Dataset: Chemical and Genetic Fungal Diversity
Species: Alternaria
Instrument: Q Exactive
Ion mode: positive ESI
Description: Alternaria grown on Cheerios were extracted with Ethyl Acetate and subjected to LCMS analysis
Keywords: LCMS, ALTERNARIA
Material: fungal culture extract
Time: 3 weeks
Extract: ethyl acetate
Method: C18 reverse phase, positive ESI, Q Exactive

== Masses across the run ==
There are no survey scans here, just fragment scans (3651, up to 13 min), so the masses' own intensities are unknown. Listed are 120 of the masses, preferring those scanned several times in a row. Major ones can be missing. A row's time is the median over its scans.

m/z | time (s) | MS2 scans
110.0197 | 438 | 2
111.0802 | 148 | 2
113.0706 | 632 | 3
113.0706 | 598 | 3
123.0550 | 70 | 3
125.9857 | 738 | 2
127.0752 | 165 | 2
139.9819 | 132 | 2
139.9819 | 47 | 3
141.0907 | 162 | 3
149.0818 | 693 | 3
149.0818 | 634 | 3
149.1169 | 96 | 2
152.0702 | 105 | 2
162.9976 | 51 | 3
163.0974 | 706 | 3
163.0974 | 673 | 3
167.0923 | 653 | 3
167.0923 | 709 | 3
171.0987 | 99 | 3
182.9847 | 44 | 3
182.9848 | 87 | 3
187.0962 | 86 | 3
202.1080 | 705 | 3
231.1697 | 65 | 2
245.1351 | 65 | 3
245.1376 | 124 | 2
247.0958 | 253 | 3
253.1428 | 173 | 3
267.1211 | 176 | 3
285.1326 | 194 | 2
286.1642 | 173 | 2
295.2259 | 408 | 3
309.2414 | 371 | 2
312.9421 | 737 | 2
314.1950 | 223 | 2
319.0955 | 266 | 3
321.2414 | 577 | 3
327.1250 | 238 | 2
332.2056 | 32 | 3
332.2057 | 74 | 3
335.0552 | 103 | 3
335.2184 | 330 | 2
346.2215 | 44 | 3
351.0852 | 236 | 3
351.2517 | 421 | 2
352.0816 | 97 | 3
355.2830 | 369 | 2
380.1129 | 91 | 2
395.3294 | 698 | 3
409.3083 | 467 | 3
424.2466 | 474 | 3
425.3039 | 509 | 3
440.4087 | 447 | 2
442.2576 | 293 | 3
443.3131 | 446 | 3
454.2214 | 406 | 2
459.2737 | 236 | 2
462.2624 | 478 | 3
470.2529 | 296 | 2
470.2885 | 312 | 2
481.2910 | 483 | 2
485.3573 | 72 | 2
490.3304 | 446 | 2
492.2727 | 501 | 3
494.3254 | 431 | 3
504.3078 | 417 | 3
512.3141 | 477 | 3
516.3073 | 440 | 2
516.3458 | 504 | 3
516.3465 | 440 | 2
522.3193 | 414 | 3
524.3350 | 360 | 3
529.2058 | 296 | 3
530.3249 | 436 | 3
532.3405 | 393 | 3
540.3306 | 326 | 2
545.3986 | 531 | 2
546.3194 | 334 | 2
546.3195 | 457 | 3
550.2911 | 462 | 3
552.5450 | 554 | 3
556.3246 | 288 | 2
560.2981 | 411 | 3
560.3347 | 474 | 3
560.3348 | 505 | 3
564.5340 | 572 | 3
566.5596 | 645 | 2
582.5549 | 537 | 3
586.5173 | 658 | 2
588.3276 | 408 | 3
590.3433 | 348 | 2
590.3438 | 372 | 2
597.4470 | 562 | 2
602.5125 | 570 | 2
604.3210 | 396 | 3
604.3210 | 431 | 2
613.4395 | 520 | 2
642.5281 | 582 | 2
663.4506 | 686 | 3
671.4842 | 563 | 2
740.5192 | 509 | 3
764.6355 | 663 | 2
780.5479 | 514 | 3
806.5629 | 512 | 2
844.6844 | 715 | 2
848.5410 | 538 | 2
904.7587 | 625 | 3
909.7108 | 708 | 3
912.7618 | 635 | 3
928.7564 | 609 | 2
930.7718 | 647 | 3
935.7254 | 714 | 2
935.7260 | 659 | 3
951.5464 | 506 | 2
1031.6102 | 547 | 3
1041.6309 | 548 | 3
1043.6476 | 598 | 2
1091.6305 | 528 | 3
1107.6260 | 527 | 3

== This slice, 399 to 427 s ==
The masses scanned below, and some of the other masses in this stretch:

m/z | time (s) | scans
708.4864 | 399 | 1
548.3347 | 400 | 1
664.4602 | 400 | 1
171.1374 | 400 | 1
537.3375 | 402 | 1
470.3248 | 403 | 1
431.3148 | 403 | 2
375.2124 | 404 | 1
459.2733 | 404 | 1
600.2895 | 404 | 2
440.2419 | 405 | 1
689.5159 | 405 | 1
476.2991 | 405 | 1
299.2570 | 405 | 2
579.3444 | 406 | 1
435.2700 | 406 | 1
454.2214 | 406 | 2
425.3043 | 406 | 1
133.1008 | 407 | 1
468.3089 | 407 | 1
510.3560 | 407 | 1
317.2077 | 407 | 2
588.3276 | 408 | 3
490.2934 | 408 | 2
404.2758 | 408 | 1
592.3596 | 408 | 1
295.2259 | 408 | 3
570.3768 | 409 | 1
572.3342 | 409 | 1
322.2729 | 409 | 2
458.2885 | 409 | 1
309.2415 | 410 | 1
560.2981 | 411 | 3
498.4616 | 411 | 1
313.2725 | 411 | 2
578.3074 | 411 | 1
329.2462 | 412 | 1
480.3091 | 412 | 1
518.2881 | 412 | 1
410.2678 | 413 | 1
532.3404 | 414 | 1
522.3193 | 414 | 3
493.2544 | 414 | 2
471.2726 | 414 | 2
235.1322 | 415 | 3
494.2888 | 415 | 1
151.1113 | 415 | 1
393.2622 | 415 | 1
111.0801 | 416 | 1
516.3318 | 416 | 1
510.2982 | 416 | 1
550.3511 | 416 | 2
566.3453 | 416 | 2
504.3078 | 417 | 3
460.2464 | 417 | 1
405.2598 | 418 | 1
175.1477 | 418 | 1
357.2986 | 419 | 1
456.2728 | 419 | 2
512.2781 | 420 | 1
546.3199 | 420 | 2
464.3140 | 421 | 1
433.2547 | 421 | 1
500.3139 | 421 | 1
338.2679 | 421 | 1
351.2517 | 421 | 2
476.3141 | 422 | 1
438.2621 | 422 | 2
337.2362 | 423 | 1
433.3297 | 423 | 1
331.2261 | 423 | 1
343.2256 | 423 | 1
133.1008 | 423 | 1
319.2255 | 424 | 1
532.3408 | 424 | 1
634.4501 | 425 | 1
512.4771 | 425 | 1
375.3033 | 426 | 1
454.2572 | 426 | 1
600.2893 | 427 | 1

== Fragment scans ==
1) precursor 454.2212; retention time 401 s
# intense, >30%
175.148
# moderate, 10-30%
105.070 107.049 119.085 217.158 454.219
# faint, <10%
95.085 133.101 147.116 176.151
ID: Ion formula C26H32NO6+; adduct and structure open. Estimated probability 0.96.
Peak assignments:
- 95.085: C7H11+
- 105.070: C8H9+
- 107.049: C7H7O+
- 119.085: C9H11+
- 175.148: C13H19+
- 217.158: C15H21O+
- 454.219: C26H32NO6+ precursor

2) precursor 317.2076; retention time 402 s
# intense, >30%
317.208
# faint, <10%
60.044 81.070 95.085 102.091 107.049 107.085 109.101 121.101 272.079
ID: Ion C18H30NaO3+, likely [M+Na]+ of C18H30O3; structure open. A better scan would help confirm this. Estimated probability 0.75.
Peak assignments:
- 81.070: C6H9+
- 95.085: C7H11+
- 107.049: C7H7O+
- 107.085: C8H11+
- 109.101: C8H13+
- 317.208: C18H30NaO3+ precursor

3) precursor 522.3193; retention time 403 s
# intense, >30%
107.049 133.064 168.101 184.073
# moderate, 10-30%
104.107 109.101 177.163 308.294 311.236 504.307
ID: Formula only (level 4): ion C32H44NO5+; adduct uncertain.
Peak assignments:
- 104.107: C5H14NO+
- 107.049: C7H7O+
- 109.101: C8H13+
- 133.064: C9H9O+
- 168.101: C9H14NO2+
- 177.163: C13H21+
- 308.294: C20H38NO+
- 311.236: C22H31O+

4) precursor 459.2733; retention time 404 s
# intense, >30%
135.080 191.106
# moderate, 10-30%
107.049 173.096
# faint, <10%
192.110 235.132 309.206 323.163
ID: Tentatively CCCCOCCOCC(O)COc1ccc(C(C)(C)c2ccc(OCC3CO3)cc2)cc1 (C27H38O6, [M+H]+). Estimated probability 0.70.
Candidates for C27H38O6 [M+H]+, with the chance of each:
- CCCCOCCOCC(O)COc1ccc(C(C)(C)c2ccc(OCC3CO3)cc2)cc1: 70%
- not listed: 30%
Peak assignments:
- 107.049: C7H7O+
- 135.080: C9H11O+
- 173.096: C12H13O+
- 191.106: C12H15O2+
- 309.206: C18H29O4+

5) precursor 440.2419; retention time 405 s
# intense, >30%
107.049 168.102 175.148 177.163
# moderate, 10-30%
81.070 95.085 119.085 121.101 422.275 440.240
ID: Ion formula probably C26H34NO5+. Estimated probability 0.77.
Peak assignments:
- 81.070: C6H9+
- 95.085: C7H11+
- 107.049: C7H7O+
- 119.085: C9H11+
- 168.102: C9H14NO2+
- 175.148: C13H19+
- 177.163: C13H21+
- 440.240: C26H34NO5+ precursor

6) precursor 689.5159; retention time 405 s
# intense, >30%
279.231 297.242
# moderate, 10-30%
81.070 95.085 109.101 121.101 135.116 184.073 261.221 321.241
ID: Small ions: 135.116 C10H15+, 109.101 C8H13+, 95.085 C7H11+, 81.070 C6H9+. Candidate ion formulas, none certain: C38H73O10+ 0.41.

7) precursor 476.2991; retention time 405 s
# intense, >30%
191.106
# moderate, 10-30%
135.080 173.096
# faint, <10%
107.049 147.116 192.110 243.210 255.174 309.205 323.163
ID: Appears at about the same time as scan 4, and together they fit one molecule, C27H38O6, as [M+H]+ there and [M+NH4]+ here. [M+NH4]+ of C27H38O6, probably CCCCOCCOCC(O)COc1ccc(C(C)(C)c2ccc(OCC3CO3)cc2)cc1. Estimated probability 0.77. Class: Benzene and substituted derivatives.
Candidates for C27H38O6 [M+NH4]+, with the chance of each:
- CCCCOCCOCC(O)COc1ccc(C(C)(C)c2ccc(OCC3CO3)cc2)cc1: 77%
- not listed: 23%
Peak assignments:
- 107.049: C7H7O+
- 135.080: C9H11O+
- 173.096: C12H13O+
- 191.106: C12H15O2+ (*C(C)(C)c1ccc(OCC2CO2)cc1)
- 309.205: C18H29O4+ (*C(C)(C)c1ccc(OCC(O)COCCOCCCC)cc1)

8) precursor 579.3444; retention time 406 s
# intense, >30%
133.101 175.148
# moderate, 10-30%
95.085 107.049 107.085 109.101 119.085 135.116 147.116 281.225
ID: Candidate ion formulas, none certain: C39H47O4+ 0.61. If C39H47O4+: peaks explained: 281.225 C21H29+, 175.148 C13H19+, 135.116 C10H15+, 119.085 C9H11+, 109.101 C8H13+, 107.085 C8H11+, 107.049 C7H7O+, 95.085 C7H11+.

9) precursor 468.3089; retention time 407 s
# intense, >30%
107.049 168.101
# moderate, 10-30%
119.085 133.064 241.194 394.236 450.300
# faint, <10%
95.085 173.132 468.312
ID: Ion formula C29H42NO4+; adduct and structure open. Estimated probability 1.00.
Peak assignments:
- 95.085: C7H11+
- 107.049: C7H7O+
- 119.085: C9H11+
- 133.064: C9H9O+
- 168.101: C9H14NO2+
- 173.132: C13H17+
- 241.194: C18H25+
- 394.236: C25H32NO3+ loss of C4H10O
- 450.300: C29H40NO3+ loss of H2O
- 468.312: C29H42NO4+ precursor

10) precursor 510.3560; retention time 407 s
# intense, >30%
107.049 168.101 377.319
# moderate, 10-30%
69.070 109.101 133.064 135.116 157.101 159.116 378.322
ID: Ion formula probably C32H48NO4+. Estimated probability 0.78.
Peak assignments:
- 69.070: C5H9+
- 107.049: C7H7O+
- 109.101: C8H13+
- 133.064: C9H9O+
- 135.116: C10H15+
- 157.101: C12H13+
- 159.116: C12H15+
- 168.101: C9H14NO2+
- 377.319: C28H41+

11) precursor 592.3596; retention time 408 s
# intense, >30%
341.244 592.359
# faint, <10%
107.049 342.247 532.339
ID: Ion formula probably C34H51NNaO6+. Another ion of the same compound would help confirm this. Estimated probability 0.84.
Peak assignments:
- 107.049: C7H7O+
- 341.244: C21H34NaO2+
- 532.339: C32H47NNaO4+ loss of C2H4O2
- 592.359: C34H51NNaO6+ precursor

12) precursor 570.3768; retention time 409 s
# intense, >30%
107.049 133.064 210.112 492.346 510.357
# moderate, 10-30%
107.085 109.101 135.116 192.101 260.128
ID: Ion formula probably C34H52NO6+. Estimated probability 0.86.
Peak assignments:
- 107.049: C7H7O+
- 107.085: C8H11+
- 109.101: C8H13+
- 133.064: C9H9O+
- 135.116: C10H15+
- 192.101: C11H14NO2+
- 210.112: C11H16NO3+
- 260.128: C15H18NO3+
- 492.346: C32H46NO3+ loss of C2H6O3
- 510.357: C32H48NO4+ loss of C2H4O2

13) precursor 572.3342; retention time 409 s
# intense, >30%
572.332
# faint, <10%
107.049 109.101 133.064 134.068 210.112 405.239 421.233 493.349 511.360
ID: Small ions: 109.101 C8H13+, 107.049 C7H7O+.

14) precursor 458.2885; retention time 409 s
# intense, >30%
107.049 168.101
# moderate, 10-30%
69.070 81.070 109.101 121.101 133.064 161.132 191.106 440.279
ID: Ion formula C27H40NO5+; adduct and structure open. Estimated probability 0.99.
Peak assignments:
- 69.070: C5H9+
- 81.070: C6H9+
- 107.049: C7H7O+
- 109.101: C8H13+
- 133.064: C9H9O+
- 161.132: C12H17+
- 168.101: C9H14NO2+
- 191.106: C12H15O2+
- 440.279: C27H38NO4+ loss of H2O

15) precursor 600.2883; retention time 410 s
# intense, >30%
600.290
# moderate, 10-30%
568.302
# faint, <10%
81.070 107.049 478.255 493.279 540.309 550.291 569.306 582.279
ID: Precursor loses H2O to 582.279. Small ions: 107.049 C7H7O+, 81.070 C6H9+. Candidate ion formulas, none certain: C31H42N3O9+ 0.17.

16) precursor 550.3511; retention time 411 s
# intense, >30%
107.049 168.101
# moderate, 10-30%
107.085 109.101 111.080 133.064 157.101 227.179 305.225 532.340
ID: Level 4: C34H48NO5+.
Peak assignments:
- 107.049: C7H7O+
- 107.085: C8H11+
- 109.101: C8H13+
- 111.080: C7H11O+
- 133.064: C9H9O+
- 157.101: C12H13+
- 168.101: C9H14NO2+
- 227.179: C17H23+
- 305.225: C23H29+
- 532.340: C34H46NO4+ loss of H2O

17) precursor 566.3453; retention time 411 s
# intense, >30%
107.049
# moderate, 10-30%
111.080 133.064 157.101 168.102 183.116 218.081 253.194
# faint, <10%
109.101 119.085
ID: Ion formula probably C34H48NO6+. Estimated probability 0.56.
Peak assignments:
- 107.049: C7H7O+
- 109.101: C8H13+
- 111.080: C7H11O+
- 119.085: C9H11+
- 133.064: C9H9O+
- 157.101: C12H13+
- 168.102: C9H14NO2+
- 183.116: C14H15+
- 218.081: C12H12NO3+
- 253.194: C19H25+

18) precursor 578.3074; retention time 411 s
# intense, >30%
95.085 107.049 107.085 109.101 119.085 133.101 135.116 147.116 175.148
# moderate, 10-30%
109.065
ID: Candidate ion formulas, none certain: C27H49NO10P+ 0.71; C34H44NO7+ 0.19. Top candidate: [M+H]+ of C27H48NO10P. If C27H49NO10P+: assigned ions: 175.148 C13H19+, 135.116 C10H15+, 119.085 C9H11+, 109.101 C8H13+, 109.065 C7H9O+, 107.085 C8H11+, 107.049 C7H7O+, 95.085 C7H11+.

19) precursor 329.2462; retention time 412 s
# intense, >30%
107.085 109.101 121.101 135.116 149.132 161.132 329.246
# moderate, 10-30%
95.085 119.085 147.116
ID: Ion formula C22H33O2+; adduct and structure open. Estimated probability 1.00.
Peak assignments:
- 95.085: C7H11+
- 107.085: C8H11+
- 109.101: C8H13+
- 119.085: C9H11+
- 135.116: C10H15+
- 149.132: C11H17+
- 161.132: C12H17+
- 329.246: C22H33O2+ precursor

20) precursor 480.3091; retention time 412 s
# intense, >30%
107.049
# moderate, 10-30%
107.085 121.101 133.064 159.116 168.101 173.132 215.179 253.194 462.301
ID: Ion formula C30H42NO4+; adduct and structure open. Estimated probability 0.99.
Peak assignments:
- 107.049: C7H7O+
- 107.085: C8H11+
- 133.064: C9H9O+
- 159.116: C12H15+
- 168.101: C9H14NO2+
- 173.132: C13H17+
- 215.179: C16H23+
- 253.194: C19H25+

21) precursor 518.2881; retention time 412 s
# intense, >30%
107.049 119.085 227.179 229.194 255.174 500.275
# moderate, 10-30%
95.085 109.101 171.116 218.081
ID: Ion formula C32H40NO5+; adduct and structure open. Estimated probability 0.99.
Peak assignments:
- 95.085: C7H11+
- 107.049: C7H7O+
- 109.101: C8H13+
- 119.085: C9H11+
- 171.116: C13H15+
- 218.081: C12H12NO3+
- 227.179: C17H23+
- 229.194: C17H25+
- 255.174: C18H23O+

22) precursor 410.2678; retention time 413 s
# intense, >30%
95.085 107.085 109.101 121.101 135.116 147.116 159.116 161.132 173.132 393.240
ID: Ion formula probably C26H36NO3+. Estimated probability 0.63.
Peak assignments:
- 95.085: C7H11+
- 107.085: C8H11+
- 109.101: C8H13+
- 135.116: C10H15+
- 159.116: C12H15+
- 161.132: C12H17+
- 173.132: C13H17+
- 393.240: C26H33O3+ loss of NH3

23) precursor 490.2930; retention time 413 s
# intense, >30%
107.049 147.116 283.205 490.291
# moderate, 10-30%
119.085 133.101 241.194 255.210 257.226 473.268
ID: Ion C31H40NO4+, likely [M+H]+ of C31H39NO4; structure open. Estimated probability 0.83.
Candidates for C31H39NO4 [M+H]+, with the chance of each:
- Pyrrocidine B, C=CC1C=C(C)C2C3C(Oc4ccc(cc4)CC4(O)CC(C(=O)N4)C(=O)C13)C1C(C)CC(C)CC21C: 17%
- not listed: 83%
Peak assignments:
- 107.049: C7H7O+
- 119.085: C9H11+
- 241.194: C18H25+
- 255.210: C19H27+
- 257.226: C19H29+
- 283.205: C20H27O+
- 473.268: C31H37O4+ loss of NH3
- 490.291: C31H40NO4+ precursor

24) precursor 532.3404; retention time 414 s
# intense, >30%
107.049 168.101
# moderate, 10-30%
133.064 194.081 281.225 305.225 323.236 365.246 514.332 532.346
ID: Formula only (level 4): ion C34H46NO4+; adduct uncertain.
Peak assignments:
- 107.049: C7H7O+
- 133.064: C9H9O+
- 168.101: C9H14NO2+
- 194.081: C10H12NO3+
- 281.225: C21H29+
- 305.225: C23H29+
- 323.236: C23H31O+
- 365.246: C25H33O2+
- 514.332: C34H44NO3+ loss of H2O
- 532.346: C34H46NO4+ precursor

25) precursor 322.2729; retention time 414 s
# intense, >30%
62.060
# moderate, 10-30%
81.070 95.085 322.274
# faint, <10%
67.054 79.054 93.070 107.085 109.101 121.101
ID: Tentatively the lipid NAE 18:3 (C20H35NO2, [M+H]+). Estimated probability 0.97.
Peak assignments:
- 62.060: C2H8NO+
- 67.054: C5H7+
- 79.054: C6H7+
- 81.070: C6H9+
- 93.070: C7H9+
- 95.085: C7H11+
- 107.085: C8H11+
- 109.101: C8H13+
- 322.274: C20H36NO2+ precursor

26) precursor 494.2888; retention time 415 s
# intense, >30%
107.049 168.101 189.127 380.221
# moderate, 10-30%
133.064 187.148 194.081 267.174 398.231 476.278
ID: Ion formula C30H40NO5+; adduct and structure open. Estimated probability 0.99.
Peak assignments:
- 107.049: C7H7O+
- 133.064: C9H9O+
- 168.101: C9H14NO2+
- 187.148: C14H19+
- 189.127: C13H17O+
- 194.081: C10H12NO3+
- 267.174: C19H23O+
- 380.221: C24H30NO3+
- 398.231: C24H32NO4+ loss of C6H8O
- 476.278: C30H38NO4+ loss of H2O

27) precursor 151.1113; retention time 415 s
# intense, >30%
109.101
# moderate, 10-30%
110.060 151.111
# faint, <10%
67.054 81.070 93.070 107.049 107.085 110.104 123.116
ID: Ion formula C10H15O+; adduct and structure open. Estimated probability 1.00.
Peak assignments:
- 67.054: C5H7+ loss of C5H8O
- 81.070: C6H9+ loss of C4H6O
- 93.070: C7H9+ loss of C3H6O
- 107.049: C7H7O+ loss of C3H8
- 107.085: C8H11+ loss of C2H4O
- 109.101: C8H13+ loss of C2H2O
- 123.116: C9H15+ loss of CO
- 151.111: C10H15O+ precursor

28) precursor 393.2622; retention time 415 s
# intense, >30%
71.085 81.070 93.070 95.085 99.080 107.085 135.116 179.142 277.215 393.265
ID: Ion formula probably C23H37O5+. Estimated probability 0.50.
Peak assignments:
- 71.085: C5H11+
- 81.070: C6H9+
- 93.070: C7H9+
- 95.085: C7H11+
- 99.080: C6H11O+
- 107.085: C8H11+
- 135.116: C10H15+
- 179.142: C12H19O+
- 277.215: C18H29O2+
- 393.265: C23H37O5+ precursor

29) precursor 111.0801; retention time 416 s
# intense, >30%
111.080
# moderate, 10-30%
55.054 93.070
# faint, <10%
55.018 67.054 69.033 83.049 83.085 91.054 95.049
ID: Ion formula C7H11O+; adduct and structure open. Estimated probability 1.00.
Peak assignments:
- 55.018: C3H3O+ loss of C4H8
- 55.054: C4H7+ loss of C3H4O
- 67.054: C5H7+ loss of C2H4O
- 69.033: C4H5O+ loss of C3H6
- 83.049: C5H7O+ loss of C2H4
- 83.085: C6H11+ loss of CO
- 93.070: C7H9+ loss of H2O
- 95.049: C6H7O+ loss of CH4
- 111.080: C7H11O+ precursor

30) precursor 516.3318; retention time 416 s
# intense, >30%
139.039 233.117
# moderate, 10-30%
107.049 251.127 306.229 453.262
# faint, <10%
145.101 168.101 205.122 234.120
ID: Small ions: 145.101 C11H13+, 139.039 C7H7O3+, 107.049 C7H7O+.

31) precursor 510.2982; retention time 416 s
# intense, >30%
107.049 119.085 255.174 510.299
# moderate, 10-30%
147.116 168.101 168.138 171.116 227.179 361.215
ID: Ion formula C34H40NO3+; adduct and structure open. Another ion of the same compound would help confirm this. Estimated probability 0.94.
Peak assignments:
- 107.049: C7H7O+
- 119.085: C9H11+
- 168.101: C9H14NO2+
- 168.138: C10H18NO+
- 171.116: C13H15+
- 227.179: C17H23+
- 255.174: C18H23O+
- 361.215: C25H29O2+
- 510.299: C34H40NO3+ precursor

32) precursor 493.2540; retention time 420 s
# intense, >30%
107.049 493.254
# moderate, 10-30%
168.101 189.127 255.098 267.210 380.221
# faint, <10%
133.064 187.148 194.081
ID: Ion formula C28H38NaO6+; adduct and structure open. Another ion of the same compound would help confirm this. Estimated probability 0.93.
Peak assignments:
- 107.049: C7H7O+
- 133.064: C9H9O+
- 187.148: C14H19+
- 189.127: C13H17O+
- 255.098: C14H16NaO3+
- 267.210: C20H27+
- 493.254: C28H38NaO6+ precursor

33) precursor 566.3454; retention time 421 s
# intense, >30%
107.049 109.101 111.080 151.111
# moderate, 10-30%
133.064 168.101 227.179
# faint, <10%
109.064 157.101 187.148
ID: Ion formula probably C34H48NO6+. Estimated probability 0.56.
Peak assignments:
- 107.049: C7H7O+
- 109.064: C7H9O+
- 109.101: C8H13+
- 111.080: C7H11O+
- 133.064: C9H9O+
- 151.111: C10H15O+
- 157.101: C12H13+
- 168.101: C9H14NO2+
- 187.148: C14H19+
- 227.179: C17H23+

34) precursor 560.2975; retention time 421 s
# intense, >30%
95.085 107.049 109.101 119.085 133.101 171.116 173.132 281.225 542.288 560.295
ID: Precursor loses H2O to 542.288. Candidate ion formulas, none certain: C27H47NO9P+ 0.52; C34H42NO6+ 0.32. Top candidate: [M+H]+ of C27H46NO9P. If C27H47NO9P+: assigned ions: 542.288 C27H45NO8P+, 281.225 C21H29+, 173.132 C13H17+, 171.116 C13H15+, 119.085 C9H11+, 109.101 C8H13+, 107.049 C7H7O+, 95.085 C7H11+.

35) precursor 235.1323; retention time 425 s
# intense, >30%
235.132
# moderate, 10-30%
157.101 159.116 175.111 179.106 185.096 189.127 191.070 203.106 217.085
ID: Ion C14H19O3+, likely [M+H]+ of C14H18O3; structure open. Estimated probability 0.89.
Candidates for C14H18O3 [M+H]+, with the chance of each:
- Phomenin B, CC=C(C)C=C(C)c1cc(OC)c(C)c(=O)o1: 28%
- CC=C(C)C=C(C)c1oc(=O)cc(OC)c1C: 14%
- CCC=C(C)C=Cc1cc(OC)c(C)c(=O)o1: 4%
- not listed: 54%
Peak assignments:
- 157.101: C12H13+ loss of C2H6O3
- 159.116: C12H15+ loss of C2H4O3
- 175.111: C12H15O+ loss of C2H4O2
- 179.106: C11H15O2+ loss of C3H4O
- 185.096: C13H13O+
- 189.127: C13H17O+ loss of CH2O2
- 191.070: C11H11O3+ loss of C3H8
- 203.106: C13H15O2+ loss of CH4O
- 235.132: C14H19O3+ precursor

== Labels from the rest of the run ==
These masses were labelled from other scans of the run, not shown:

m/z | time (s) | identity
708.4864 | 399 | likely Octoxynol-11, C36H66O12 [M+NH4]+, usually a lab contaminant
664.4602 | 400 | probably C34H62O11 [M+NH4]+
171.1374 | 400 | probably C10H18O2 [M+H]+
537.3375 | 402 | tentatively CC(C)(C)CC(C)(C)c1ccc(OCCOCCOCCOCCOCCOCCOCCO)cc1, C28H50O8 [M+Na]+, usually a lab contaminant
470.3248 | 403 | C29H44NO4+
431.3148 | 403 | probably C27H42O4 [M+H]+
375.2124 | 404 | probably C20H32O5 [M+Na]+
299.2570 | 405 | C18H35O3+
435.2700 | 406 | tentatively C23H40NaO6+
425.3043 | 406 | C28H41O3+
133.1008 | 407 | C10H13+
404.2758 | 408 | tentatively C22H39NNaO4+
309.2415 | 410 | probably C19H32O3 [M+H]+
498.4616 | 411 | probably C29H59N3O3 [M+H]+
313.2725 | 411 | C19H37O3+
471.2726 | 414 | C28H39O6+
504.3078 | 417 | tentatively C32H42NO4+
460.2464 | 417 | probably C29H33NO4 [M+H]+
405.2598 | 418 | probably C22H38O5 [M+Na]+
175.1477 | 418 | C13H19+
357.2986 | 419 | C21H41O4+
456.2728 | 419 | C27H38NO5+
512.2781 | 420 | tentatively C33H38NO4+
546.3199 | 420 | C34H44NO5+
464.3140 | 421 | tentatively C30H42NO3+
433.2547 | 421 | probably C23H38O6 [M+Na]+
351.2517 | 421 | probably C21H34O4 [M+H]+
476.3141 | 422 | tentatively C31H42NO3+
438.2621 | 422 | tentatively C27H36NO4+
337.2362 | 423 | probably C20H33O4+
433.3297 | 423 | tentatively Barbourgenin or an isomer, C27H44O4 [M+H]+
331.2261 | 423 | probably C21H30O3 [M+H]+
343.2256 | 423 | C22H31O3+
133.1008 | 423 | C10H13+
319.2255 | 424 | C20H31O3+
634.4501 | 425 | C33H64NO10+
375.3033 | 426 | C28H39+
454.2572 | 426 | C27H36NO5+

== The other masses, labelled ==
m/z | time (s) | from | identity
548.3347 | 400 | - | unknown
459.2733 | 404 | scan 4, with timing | probably [M+H]+ of the molecule that gives 476.2991 (C27H38O6), usually a lab contaminant
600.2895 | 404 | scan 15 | unknown
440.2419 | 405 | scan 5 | tentatively C26H34NO5+
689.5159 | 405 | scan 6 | unknown
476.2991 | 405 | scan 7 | likely CCCCOCCOCC(O)COc1ccc(C(C)(C)c2ccc(OCC3CO3)cc2)cc1, C27H38O6 [M+NH4]+, usually a lab contaminant
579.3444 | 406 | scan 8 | unknown
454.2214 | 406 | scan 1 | C26H32NO6+
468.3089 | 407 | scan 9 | C29H42NO4+
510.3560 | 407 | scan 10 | tentatively C32H48NO4+
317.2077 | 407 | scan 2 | probably C18H30O3 [M+Na]+
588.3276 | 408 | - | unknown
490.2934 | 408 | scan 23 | probably C31H39NO4 [M+H]+
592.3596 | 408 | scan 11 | tentatively C34H51NNaO6+
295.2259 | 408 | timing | probably [M+H]+ of the molecule that gives 317.2077 (C18H30O3)
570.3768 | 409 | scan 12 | tentatively C34H52NO6+
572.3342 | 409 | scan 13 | unknown
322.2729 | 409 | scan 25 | tentatively NAE 18:3, C20H35NO2 [M+H]+
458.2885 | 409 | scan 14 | C27H40NO5+
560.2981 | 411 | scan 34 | unknown
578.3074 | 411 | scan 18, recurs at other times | unknown (perhaps background, or a peak's tail)
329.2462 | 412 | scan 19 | C22H33O2+
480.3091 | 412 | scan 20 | C30H42NO4+
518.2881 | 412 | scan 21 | C32H40NO5+
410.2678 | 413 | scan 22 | tentatively C26H36NO3+
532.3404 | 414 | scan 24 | C34H46NO4+
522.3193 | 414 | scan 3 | C32H44NO5+
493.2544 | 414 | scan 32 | probably C28H38NaO6+
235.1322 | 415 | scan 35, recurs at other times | probably C14H18O3 [M+H]+ (perhaps background, or a peak's tail)
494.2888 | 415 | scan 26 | C30H40NO5+
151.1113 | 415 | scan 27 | C10H15O+
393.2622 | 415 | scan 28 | tentatively C23H37O5+
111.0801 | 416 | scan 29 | C7H11O+
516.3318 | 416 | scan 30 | unknown
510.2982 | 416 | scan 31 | probably C34H40NO3+
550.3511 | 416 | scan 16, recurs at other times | C34H48NO5+ (perhaps background, or a peak's tail)
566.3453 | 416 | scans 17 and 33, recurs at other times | tentatively C34H48NO6+ (perhaps background, or a peak's tail)
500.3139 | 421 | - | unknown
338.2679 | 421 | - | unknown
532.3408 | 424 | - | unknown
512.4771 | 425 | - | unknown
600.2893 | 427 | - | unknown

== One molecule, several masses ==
- At 405 s, 2 masses probably come from one molecule, likely CCCCOCCOCC(O)COc1ccc(C(C)(C)c2ccc(OCC3CO3)cc2)cc1 (C27H38O6), usually a lab contaminant: 476.2991 [M+NH4]+ and 459.2733 [M+H]+.
- At 407 s, 2 masses probably come from one molecule, C18H30O3: 317.2077 [M+Na]+ and 295.2259 [M+H]+.